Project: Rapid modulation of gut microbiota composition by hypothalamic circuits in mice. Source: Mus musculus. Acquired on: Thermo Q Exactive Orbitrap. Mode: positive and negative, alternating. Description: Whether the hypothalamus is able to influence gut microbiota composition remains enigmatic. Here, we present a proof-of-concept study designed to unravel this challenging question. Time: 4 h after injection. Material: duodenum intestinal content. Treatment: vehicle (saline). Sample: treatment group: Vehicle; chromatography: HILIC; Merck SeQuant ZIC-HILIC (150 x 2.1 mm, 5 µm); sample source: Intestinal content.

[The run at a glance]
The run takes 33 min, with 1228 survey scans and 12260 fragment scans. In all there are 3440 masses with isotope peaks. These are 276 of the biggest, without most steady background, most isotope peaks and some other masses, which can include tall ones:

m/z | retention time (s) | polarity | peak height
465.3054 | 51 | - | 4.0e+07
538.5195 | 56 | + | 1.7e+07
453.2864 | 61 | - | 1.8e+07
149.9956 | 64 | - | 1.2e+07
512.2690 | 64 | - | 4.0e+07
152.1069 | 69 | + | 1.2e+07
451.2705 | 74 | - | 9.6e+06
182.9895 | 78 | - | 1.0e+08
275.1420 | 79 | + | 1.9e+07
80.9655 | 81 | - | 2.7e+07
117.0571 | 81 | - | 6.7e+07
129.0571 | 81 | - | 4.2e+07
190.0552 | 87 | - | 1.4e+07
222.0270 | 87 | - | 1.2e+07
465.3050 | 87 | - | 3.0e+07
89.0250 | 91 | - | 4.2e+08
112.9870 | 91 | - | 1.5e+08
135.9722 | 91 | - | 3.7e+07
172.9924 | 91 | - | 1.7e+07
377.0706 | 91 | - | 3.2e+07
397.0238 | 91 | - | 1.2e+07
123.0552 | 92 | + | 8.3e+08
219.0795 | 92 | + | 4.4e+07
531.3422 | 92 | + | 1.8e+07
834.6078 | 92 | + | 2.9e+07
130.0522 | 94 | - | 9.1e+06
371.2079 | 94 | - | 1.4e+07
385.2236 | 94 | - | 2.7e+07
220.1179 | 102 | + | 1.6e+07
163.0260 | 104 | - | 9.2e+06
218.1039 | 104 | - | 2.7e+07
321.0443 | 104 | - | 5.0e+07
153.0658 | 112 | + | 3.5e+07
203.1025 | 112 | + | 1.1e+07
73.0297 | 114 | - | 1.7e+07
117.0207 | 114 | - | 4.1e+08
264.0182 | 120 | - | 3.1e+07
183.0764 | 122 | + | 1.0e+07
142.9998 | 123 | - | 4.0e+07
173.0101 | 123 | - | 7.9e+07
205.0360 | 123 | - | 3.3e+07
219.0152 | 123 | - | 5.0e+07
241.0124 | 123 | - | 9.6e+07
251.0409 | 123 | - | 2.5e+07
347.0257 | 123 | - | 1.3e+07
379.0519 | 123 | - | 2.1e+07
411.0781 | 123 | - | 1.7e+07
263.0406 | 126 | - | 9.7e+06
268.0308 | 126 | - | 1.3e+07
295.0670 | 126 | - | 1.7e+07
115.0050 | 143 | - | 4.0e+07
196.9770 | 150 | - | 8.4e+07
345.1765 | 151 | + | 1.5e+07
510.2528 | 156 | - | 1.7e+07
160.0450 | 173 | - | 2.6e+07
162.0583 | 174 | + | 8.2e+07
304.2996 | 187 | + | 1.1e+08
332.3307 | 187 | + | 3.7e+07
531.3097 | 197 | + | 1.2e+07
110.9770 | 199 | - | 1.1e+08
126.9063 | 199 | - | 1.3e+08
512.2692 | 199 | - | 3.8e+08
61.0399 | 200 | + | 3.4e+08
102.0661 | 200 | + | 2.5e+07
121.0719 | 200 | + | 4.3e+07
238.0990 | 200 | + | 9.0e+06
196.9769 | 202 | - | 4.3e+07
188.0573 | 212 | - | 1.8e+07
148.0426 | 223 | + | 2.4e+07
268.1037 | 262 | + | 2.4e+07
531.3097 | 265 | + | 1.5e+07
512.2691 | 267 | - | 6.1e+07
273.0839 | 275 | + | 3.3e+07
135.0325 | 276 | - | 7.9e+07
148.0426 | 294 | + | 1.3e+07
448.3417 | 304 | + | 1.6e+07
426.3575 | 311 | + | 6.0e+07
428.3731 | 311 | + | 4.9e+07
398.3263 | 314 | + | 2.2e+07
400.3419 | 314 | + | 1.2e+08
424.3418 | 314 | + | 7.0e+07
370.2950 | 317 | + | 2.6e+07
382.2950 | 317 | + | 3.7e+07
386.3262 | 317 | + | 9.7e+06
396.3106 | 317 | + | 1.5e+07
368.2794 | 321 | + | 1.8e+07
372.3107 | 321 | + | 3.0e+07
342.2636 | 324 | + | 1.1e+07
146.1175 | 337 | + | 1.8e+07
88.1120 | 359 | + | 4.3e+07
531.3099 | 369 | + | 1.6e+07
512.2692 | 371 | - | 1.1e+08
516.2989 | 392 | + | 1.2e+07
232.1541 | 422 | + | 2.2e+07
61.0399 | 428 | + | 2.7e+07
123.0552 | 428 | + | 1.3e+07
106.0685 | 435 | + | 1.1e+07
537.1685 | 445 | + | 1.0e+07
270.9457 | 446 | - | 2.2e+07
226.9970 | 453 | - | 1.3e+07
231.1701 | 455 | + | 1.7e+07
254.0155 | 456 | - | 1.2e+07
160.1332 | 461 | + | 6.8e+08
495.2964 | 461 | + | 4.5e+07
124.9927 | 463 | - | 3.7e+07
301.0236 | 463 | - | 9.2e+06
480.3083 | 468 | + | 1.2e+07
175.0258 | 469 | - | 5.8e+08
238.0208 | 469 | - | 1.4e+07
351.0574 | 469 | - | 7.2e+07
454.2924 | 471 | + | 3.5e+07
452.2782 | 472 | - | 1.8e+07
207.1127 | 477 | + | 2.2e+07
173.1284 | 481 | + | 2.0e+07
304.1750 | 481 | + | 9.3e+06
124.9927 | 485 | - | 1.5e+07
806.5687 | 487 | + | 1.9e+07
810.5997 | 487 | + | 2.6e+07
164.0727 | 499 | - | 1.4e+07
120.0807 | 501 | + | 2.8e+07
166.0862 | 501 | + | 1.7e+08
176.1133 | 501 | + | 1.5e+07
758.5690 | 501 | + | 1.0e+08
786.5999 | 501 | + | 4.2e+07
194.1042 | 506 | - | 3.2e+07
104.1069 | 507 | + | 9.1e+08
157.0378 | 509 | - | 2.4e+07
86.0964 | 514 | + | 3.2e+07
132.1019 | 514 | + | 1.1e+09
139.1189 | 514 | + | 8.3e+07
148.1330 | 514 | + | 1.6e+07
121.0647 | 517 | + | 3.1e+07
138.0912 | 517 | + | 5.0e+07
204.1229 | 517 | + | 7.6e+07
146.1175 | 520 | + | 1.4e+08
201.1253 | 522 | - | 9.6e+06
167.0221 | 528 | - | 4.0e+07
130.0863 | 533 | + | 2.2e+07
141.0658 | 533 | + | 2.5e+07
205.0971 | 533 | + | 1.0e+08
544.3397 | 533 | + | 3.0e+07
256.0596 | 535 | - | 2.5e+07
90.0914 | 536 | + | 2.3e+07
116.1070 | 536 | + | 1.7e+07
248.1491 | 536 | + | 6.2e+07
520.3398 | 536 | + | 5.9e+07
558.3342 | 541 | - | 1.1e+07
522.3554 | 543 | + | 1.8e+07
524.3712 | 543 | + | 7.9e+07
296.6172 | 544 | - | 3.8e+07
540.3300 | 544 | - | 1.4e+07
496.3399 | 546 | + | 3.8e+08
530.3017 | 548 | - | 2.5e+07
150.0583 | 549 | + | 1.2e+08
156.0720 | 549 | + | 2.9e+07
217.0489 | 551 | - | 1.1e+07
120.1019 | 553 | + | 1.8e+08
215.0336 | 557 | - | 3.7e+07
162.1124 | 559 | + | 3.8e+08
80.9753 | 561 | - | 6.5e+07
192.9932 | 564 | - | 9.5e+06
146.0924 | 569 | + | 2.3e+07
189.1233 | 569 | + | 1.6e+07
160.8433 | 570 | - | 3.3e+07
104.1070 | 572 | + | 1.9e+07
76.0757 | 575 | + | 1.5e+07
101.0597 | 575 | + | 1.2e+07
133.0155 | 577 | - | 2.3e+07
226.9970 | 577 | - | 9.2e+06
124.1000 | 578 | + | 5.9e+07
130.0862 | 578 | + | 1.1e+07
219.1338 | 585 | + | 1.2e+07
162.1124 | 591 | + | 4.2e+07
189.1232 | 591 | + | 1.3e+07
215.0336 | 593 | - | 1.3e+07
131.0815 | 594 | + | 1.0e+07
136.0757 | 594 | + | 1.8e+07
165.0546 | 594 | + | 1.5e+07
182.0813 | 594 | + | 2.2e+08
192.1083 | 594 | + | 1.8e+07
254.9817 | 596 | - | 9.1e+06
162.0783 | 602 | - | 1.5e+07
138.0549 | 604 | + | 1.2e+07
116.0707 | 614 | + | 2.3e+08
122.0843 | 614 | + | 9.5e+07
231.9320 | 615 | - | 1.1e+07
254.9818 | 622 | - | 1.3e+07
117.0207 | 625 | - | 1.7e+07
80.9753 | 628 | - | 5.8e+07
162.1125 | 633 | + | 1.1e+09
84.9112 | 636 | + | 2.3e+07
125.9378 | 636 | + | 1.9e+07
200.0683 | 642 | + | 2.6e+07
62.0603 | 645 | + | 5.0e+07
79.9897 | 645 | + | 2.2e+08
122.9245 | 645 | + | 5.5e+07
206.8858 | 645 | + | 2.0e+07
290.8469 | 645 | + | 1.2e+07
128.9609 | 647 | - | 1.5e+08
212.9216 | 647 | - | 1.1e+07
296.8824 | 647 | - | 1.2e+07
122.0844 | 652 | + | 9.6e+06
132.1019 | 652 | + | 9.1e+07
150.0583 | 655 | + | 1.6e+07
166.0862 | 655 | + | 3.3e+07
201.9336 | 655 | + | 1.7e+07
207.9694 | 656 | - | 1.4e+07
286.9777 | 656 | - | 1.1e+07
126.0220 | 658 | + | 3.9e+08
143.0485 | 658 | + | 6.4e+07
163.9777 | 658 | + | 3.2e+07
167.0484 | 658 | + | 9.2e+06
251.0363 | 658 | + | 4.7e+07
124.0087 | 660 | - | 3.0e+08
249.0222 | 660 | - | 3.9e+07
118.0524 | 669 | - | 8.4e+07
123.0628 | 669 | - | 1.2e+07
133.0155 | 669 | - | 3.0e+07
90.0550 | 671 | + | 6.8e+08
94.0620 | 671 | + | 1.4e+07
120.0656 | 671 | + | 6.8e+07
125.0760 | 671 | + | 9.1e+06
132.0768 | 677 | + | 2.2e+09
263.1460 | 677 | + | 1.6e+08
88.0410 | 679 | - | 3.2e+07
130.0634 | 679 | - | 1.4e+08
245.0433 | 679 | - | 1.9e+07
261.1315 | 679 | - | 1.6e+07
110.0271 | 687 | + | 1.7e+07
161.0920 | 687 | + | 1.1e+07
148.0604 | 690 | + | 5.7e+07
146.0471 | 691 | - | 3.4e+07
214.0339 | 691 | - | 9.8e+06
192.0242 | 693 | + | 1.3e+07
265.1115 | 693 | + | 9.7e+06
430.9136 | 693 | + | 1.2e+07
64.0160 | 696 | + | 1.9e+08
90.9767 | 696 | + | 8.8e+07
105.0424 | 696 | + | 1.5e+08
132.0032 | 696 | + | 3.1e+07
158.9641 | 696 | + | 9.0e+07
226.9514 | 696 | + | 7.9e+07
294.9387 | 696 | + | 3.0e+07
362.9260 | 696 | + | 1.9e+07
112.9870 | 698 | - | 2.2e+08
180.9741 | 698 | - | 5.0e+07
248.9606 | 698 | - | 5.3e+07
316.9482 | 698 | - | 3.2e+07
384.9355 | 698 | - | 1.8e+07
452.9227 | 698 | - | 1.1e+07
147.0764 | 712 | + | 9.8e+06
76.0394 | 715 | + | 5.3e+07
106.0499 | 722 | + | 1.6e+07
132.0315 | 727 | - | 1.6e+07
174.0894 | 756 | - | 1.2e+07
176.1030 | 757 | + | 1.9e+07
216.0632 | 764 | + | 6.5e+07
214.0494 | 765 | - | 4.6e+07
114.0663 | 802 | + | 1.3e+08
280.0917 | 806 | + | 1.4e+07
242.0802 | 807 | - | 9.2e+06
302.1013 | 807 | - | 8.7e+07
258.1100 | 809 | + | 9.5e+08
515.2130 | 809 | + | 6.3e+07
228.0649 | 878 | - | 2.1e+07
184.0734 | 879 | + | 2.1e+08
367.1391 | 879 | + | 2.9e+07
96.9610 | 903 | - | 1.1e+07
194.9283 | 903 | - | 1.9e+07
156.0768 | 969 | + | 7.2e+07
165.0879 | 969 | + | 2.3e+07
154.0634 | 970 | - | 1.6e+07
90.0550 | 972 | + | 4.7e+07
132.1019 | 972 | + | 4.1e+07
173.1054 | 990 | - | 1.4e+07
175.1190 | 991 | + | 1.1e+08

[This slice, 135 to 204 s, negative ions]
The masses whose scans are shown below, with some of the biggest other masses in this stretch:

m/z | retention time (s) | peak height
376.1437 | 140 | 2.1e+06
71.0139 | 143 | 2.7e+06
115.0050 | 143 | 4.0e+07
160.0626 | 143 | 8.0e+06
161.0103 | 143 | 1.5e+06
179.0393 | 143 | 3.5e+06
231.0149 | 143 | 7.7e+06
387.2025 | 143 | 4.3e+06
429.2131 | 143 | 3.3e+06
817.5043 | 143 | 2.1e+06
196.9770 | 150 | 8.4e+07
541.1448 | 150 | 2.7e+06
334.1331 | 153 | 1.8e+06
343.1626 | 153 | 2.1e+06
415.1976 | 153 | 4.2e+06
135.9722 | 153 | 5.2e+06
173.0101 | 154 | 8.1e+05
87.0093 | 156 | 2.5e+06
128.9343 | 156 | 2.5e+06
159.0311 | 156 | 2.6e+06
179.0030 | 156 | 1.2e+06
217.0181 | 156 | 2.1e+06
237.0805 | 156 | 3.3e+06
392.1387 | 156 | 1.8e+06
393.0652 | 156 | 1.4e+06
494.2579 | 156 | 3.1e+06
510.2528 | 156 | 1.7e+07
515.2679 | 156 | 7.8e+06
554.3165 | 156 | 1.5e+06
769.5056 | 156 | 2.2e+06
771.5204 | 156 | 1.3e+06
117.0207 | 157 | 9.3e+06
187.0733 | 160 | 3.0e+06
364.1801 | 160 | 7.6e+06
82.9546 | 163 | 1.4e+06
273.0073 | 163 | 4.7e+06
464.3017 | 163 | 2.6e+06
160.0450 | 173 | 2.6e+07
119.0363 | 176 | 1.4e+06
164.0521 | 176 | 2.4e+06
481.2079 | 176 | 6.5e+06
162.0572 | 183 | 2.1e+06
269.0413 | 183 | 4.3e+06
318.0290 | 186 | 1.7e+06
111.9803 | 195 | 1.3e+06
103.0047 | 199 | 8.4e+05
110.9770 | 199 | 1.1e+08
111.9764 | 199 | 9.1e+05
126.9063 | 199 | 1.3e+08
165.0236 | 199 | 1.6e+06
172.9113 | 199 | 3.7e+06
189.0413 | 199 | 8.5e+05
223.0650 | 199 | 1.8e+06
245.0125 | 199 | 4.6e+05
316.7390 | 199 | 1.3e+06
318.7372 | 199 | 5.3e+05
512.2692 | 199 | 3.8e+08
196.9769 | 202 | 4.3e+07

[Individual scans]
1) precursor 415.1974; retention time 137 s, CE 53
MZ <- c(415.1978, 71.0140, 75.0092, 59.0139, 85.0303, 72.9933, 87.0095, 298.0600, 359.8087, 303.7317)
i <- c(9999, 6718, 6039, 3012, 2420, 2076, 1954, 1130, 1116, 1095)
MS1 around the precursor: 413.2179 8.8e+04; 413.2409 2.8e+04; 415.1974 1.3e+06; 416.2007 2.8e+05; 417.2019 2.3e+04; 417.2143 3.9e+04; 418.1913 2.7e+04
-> Ion C20H31O9-, likely [M-H]- of C20H32O9; structure open. Confidence 0.88.
Peak assignments:
415.1978 C20H31O9- (precursor)
87.0095 C3H3O3-
85.0303 C4H5O2-
75.0092 C2H3O3-
72.9933 C2HO3-
71.0140 C3H3O2-
59.0139 C2H3O2-

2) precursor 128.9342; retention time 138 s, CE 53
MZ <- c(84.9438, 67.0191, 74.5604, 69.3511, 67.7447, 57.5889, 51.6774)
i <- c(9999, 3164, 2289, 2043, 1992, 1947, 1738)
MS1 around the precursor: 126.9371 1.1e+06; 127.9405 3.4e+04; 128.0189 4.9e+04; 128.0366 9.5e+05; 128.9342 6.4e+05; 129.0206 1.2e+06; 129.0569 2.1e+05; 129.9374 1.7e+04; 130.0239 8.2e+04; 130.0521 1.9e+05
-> Likely inorganic or metal-containing ion. This scan alone may not settle the call. Confidence 0.78. The spectrum may be mixed.

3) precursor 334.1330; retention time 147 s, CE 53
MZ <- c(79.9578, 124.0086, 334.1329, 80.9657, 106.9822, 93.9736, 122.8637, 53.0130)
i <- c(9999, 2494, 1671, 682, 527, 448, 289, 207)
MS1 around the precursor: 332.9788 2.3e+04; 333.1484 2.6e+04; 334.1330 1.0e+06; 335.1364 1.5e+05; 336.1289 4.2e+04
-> Ion C14H24NO6S-, likely [M-H]- of C14H25NO6S; structure open. Confidence 0.72.
Peak assignments:
334.1329 C14H24NO6S- (precursor)
80.9657 HO3S-

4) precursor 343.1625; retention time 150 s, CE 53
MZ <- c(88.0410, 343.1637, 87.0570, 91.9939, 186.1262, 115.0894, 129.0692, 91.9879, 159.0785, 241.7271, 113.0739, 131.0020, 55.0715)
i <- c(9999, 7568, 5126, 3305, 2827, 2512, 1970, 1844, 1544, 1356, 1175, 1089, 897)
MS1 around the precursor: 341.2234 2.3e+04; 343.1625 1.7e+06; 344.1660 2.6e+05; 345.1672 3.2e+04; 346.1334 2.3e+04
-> Best ion formula, uncertain: C14H23N4O6-. This scan alone may not settle the call. Confidence 0.70.
Chance of each structure for C14H24N4O6 [M-H]-:
CC(=O)NC(C)C(=O)NC(C)C(=O)NC(C)C(=O)NC(C)C(=O)O, p=27%
none of these, p=73%
Peak assignments:
343.1637 C14H23N4O6- (precursor)
159.0785 C6H11N2O3-
88.0410 C3H6NO2-
87.0570 C3H7N2O-

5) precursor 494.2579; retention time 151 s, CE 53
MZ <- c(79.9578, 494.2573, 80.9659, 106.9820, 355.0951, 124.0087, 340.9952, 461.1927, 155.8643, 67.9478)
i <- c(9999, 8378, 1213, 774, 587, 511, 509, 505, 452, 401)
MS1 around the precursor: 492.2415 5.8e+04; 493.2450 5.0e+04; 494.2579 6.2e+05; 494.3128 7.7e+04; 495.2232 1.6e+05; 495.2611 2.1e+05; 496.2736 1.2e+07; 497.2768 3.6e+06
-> Best ion formula, uncertain: C26H40NO6S-. Another ion of the same compound would help confirm this. Confidence 0.87.
Peak assignments:
494.2573 C26H40NO6S- (precursor)
80.9659 HO3S-

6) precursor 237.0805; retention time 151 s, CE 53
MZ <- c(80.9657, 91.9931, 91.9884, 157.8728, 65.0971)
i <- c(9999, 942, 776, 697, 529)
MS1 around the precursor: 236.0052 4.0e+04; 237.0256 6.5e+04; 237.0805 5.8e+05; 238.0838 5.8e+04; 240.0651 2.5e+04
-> Ion C9H17O5S-, likely [M-H]- of C9H18O5S; structure open. Confidence 0.96.
Chance of each structure for C9H18O5S [M-H]-:
CCCCCCOC(=O)CCS(=O)(=O)O (in silico), p=12%
none of these, p=88%
Peak assignments:
80.9657 HO3S-

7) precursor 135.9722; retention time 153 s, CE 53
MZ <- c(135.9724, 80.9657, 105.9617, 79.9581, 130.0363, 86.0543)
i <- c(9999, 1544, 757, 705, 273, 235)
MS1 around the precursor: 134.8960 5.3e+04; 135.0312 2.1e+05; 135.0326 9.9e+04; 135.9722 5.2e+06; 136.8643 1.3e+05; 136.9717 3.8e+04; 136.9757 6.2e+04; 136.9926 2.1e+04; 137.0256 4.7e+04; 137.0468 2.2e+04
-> Likely inorganic or metal-containing ion. This scan alone may not settle the call. Confidence 0.78.

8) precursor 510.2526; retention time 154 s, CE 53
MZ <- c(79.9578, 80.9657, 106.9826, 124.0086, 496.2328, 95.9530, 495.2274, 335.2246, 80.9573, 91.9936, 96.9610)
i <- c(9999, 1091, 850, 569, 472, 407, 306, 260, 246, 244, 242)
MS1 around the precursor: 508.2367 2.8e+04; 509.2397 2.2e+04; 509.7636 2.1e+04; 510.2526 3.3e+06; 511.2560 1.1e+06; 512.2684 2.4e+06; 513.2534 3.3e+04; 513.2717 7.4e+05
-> Best ion formula, uncertain: C26H40NO7S-. Confidence 0.68.
Peak assignments:
80.9657 HO3S-

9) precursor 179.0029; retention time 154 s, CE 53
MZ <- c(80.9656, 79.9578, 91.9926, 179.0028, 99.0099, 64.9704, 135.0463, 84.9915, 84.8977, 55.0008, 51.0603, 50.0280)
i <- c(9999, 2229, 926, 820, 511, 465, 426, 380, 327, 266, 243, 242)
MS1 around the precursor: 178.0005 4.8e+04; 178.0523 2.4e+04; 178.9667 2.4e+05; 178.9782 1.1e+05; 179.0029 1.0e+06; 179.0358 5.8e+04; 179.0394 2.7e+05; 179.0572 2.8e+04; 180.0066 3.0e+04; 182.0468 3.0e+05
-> Likely inorganic or metal-containing ion. Confidence 0.80.

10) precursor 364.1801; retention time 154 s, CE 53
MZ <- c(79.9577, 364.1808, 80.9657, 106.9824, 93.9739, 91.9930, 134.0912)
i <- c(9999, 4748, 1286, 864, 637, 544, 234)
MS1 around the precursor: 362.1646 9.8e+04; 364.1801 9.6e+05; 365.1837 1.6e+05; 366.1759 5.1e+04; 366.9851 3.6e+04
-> Best ion formula, uncertain: C16H30NO6S-. Confidence 0.60.
Chance of each structure for C16H31NO6S [M-H]-:
O=C(O)CCCCCCCCCCCCC(=O)NCCS(=O)(=O)O (in silico), p=10%
none of these, p=90%
Peak assignments:
364.1808 C16H30NO6S- (precursor)
80.9657 HO3S-

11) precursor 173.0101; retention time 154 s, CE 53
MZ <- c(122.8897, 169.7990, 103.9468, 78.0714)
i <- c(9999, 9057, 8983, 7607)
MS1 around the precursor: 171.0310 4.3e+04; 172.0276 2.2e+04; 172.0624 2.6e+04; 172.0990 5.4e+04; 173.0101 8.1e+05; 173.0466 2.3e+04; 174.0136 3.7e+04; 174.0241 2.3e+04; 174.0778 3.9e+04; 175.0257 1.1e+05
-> Likely inorganic or metal-containing ion. Confidence 0.65.

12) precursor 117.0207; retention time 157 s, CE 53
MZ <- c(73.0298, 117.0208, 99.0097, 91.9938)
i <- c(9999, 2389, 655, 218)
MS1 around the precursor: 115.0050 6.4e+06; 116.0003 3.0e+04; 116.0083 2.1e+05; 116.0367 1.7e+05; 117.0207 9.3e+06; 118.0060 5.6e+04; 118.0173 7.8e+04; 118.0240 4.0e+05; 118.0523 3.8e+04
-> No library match. No confident formula. Mass differences fit CO2 to 73.0298. Fragments with one fitting formula: 73.0298 C3H5O2-.

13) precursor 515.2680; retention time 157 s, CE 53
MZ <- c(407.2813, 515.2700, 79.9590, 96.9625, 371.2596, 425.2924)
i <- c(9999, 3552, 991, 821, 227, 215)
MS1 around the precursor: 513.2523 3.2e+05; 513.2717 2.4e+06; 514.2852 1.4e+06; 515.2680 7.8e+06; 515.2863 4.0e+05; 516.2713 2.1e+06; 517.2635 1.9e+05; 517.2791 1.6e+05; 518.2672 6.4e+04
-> Ion C26H43O8S-, likely [M-H]- of C26H44O8S; structure open. Confidence 0.80.
Chance of each structure for C26H44O8S [M-H]-:
CC(CCC(=O)OCCS(=O)(=O)O)C1CCC2C3C(O)CC4CC(O)CCC4(C)C3CC(O)C12C, p=35%
CC(CCC(=O)OCCS(=O)(=O)O)C1CCC2C3C(O)C(O)C4CC(O)CCC4(C)C3CCC12C (in silico), p=6%
none of these, p=59%
Peak assignments:
515.2700 C26H43O8S- (precursor)
407.2813 C24H39O5-

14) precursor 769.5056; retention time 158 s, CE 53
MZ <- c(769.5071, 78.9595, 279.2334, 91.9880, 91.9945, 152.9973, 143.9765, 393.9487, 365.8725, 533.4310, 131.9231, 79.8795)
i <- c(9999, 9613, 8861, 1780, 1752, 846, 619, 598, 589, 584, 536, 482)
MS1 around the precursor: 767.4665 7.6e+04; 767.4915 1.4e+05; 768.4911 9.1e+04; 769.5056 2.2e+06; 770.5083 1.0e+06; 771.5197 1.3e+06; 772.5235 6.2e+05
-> Lipid: PG 18:2_18:2 (C42H75O10P, [M-H]-).
Peak assignments:
769.5071 C42H74O10P- (precursor)
279.2334 C18H31O2-
78.9595 O3P-

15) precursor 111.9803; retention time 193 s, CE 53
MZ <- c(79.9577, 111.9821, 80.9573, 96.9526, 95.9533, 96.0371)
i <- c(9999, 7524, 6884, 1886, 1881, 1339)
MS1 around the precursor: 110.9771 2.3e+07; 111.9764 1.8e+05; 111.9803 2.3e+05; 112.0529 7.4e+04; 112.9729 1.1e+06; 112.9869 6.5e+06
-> Likely inorganic or metal-containing ion. Confidence 0.80. The spectrum may be mixed.

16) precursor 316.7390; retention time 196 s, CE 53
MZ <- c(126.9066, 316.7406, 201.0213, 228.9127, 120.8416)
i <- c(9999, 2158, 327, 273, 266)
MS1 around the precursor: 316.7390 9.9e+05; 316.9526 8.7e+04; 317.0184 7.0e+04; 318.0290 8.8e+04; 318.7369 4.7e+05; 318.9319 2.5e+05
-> Likely inorganic or metal-containing ion. Confidence 0.65.

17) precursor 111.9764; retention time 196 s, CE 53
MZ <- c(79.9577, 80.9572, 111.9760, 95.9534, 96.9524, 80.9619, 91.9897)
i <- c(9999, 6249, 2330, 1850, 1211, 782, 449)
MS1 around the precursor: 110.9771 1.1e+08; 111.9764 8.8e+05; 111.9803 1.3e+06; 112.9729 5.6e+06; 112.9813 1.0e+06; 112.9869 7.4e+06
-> Likely inorganic or metal-containing ion. Confidence 0.80. The spectrum may be mixed.

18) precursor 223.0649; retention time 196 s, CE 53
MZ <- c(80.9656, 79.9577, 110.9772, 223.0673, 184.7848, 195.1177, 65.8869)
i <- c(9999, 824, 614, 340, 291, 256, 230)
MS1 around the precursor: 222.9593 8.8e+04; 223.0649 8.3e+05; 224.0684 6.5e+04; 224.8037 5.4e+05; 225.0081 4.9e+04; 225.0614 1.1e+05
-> Ion C8H15O5S-, likely [M-H]- of C8H16O5S; structure open. This scan alone may not settle the call. Confidence 0.76.
Peak assignments:
223.0673 C8H15O5S- (precursor)
80.9656 HO3S-

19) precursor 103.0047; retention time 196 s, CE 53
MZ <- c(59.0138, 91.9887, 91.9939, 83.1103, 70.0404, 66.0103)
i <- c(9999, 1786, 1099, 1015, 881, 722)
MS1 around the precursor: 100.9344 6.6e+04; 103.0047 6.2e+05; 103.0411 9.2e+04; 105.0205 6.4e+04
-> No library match. No confident formula. Mass differences fit CO2 to 59.0138. Fragments with one fitting formula: 59.0138 C2H3O2-.

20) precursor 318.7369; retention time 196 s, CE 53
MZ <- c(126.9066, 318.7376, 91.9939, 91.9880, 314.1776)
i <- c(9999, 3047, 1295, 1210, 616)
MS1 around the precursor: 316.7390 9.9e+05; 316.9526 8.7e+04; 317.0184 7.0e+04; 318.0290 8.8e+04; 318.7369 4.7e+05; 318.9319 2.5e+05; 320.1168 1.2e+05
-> Likely inorganic or metal-containing ion. Confidence 0.65.

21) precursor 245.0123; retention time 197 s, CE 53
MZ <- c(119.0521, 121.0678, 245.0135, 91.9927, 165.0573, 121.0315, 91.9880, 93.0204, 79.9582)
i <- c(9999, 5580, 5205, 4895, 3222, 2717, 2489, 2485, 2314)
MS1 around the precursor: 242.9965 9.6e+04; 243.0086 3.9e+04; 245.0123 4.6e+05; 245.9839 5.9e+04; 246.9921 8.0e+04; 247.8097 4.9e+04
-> The ion is C9H9O6S-.

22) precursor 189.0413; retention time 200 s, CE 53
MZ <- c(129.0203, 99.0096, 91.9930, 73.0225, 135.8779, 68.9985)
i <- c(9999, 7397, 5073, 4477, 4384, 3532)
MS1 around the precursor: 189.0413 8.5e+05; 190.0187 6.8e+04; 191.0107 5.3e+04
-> Best ion formula, uncertain: C7H9O6-. This scan alone may not settle the call. Confidence 0.86.
Peak assignments:
129.0203 C5H5O4-
99.0096 C4H3O3-
68.9985 C3HO2-

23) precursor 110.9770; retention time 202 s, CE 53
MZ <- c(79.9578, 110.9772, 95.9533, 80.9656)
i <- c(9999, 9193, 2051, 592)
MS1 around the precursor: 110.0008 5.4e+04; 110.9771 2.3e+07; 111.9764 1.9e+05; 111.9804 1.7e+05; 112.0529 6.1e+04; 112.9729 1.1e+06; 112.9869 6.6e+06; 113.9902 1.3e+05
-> Likely inorganic or metal-containing ion. Confidence 0.80.

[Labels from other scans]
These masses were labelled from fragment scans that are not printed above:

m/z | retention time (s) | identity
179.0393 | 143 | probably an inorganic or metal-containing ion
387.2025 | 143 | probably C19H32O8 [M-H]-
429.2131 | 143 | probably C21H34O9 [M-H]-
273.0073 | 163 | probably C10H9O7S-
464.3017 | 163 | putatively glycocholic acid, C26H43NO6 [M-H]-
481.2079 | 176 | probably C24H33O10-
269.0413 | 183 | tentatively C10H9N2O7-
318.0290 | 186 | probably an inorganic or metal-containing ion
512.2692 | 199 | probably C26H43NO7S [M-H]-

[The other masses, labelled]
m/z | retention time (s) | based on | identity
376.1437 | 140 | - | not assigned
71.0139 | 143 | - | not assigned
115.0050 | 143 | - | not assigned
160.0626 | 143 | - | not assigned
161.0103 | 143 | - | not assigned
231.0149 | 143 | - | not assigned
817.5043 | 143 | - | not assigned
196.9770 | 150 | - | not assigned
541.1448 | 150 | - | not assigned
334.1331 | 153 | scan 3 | probably C14H25NO6S [M-H]-
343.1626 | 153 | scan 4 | tentatively C14H23N4O6-
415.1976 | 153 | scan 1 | probably C20H32O9 [M-H]-
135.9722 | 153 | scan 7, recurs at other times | probably an inorganic or metal-containing ion (perhaps background, or a peak's tail)
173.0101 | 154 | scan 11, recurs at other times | probably an inorganic or metal-containing ion (perhaps background, or a peak's tail)
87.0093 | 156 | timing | probably an in-source fragment of the molecule that gives 415.1976 (C20H32O9)
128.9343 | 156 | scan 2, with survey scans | probably an isotope peak of 126.9372
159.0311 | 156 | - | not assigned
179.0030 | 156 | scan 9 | probably an inorganic or metal-containing ion
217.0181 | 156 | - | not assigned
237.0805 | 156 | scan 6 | probably C9H18O5S [M-H]-
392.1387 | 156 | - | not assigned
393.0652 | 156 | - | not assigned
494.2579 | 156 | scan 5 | tentatively C26H40NO6S-
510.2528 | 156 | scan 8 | tentatively C26H40NO7S-
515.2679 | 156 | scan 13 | probably C26H44O8S [M-H]-
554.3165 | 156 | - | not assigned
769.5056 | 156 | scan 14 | PG 18:2_18:2 or its isomer BMP, C42H75O10P [M-H]-
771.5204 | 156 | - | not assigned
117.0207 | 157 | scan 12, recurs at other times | not assigned (perhaps background, or a peak's tail)
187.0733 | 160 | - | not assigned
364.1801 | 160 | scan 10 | tentatively C16H30NO6S-
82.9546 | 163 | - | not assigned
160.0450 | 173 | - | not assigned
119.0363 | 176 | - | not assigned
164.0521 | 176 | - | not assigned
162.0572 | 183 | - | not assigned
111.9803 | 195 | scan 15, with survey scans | probably an isotope peak of 110.9770
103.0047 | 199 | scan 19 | not assigned
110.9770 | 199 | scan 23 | probably an inorganic or metal-containing ion
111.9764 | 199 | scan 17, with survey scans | probably an isotope peak of 110.9770
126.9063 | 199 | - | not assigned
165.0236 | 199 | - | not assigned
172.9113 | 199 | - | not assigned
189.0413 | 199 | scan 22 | tentatively C7H9O6-
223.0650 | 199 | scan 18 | probably C8H16O5S [M-H]-
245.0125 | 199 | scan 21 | probably C9H9O6S-
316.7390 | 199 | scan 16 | probably an inorganic or metal-containing ion
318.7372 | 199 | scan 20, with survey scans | probably an isotope peak of 316.7390
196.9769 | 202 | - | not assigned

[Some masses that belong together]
- At 153 s, 2 masses probably come from one molecule, C20H32O9: 415.1976 [M-H]- and 87.0093 fragment.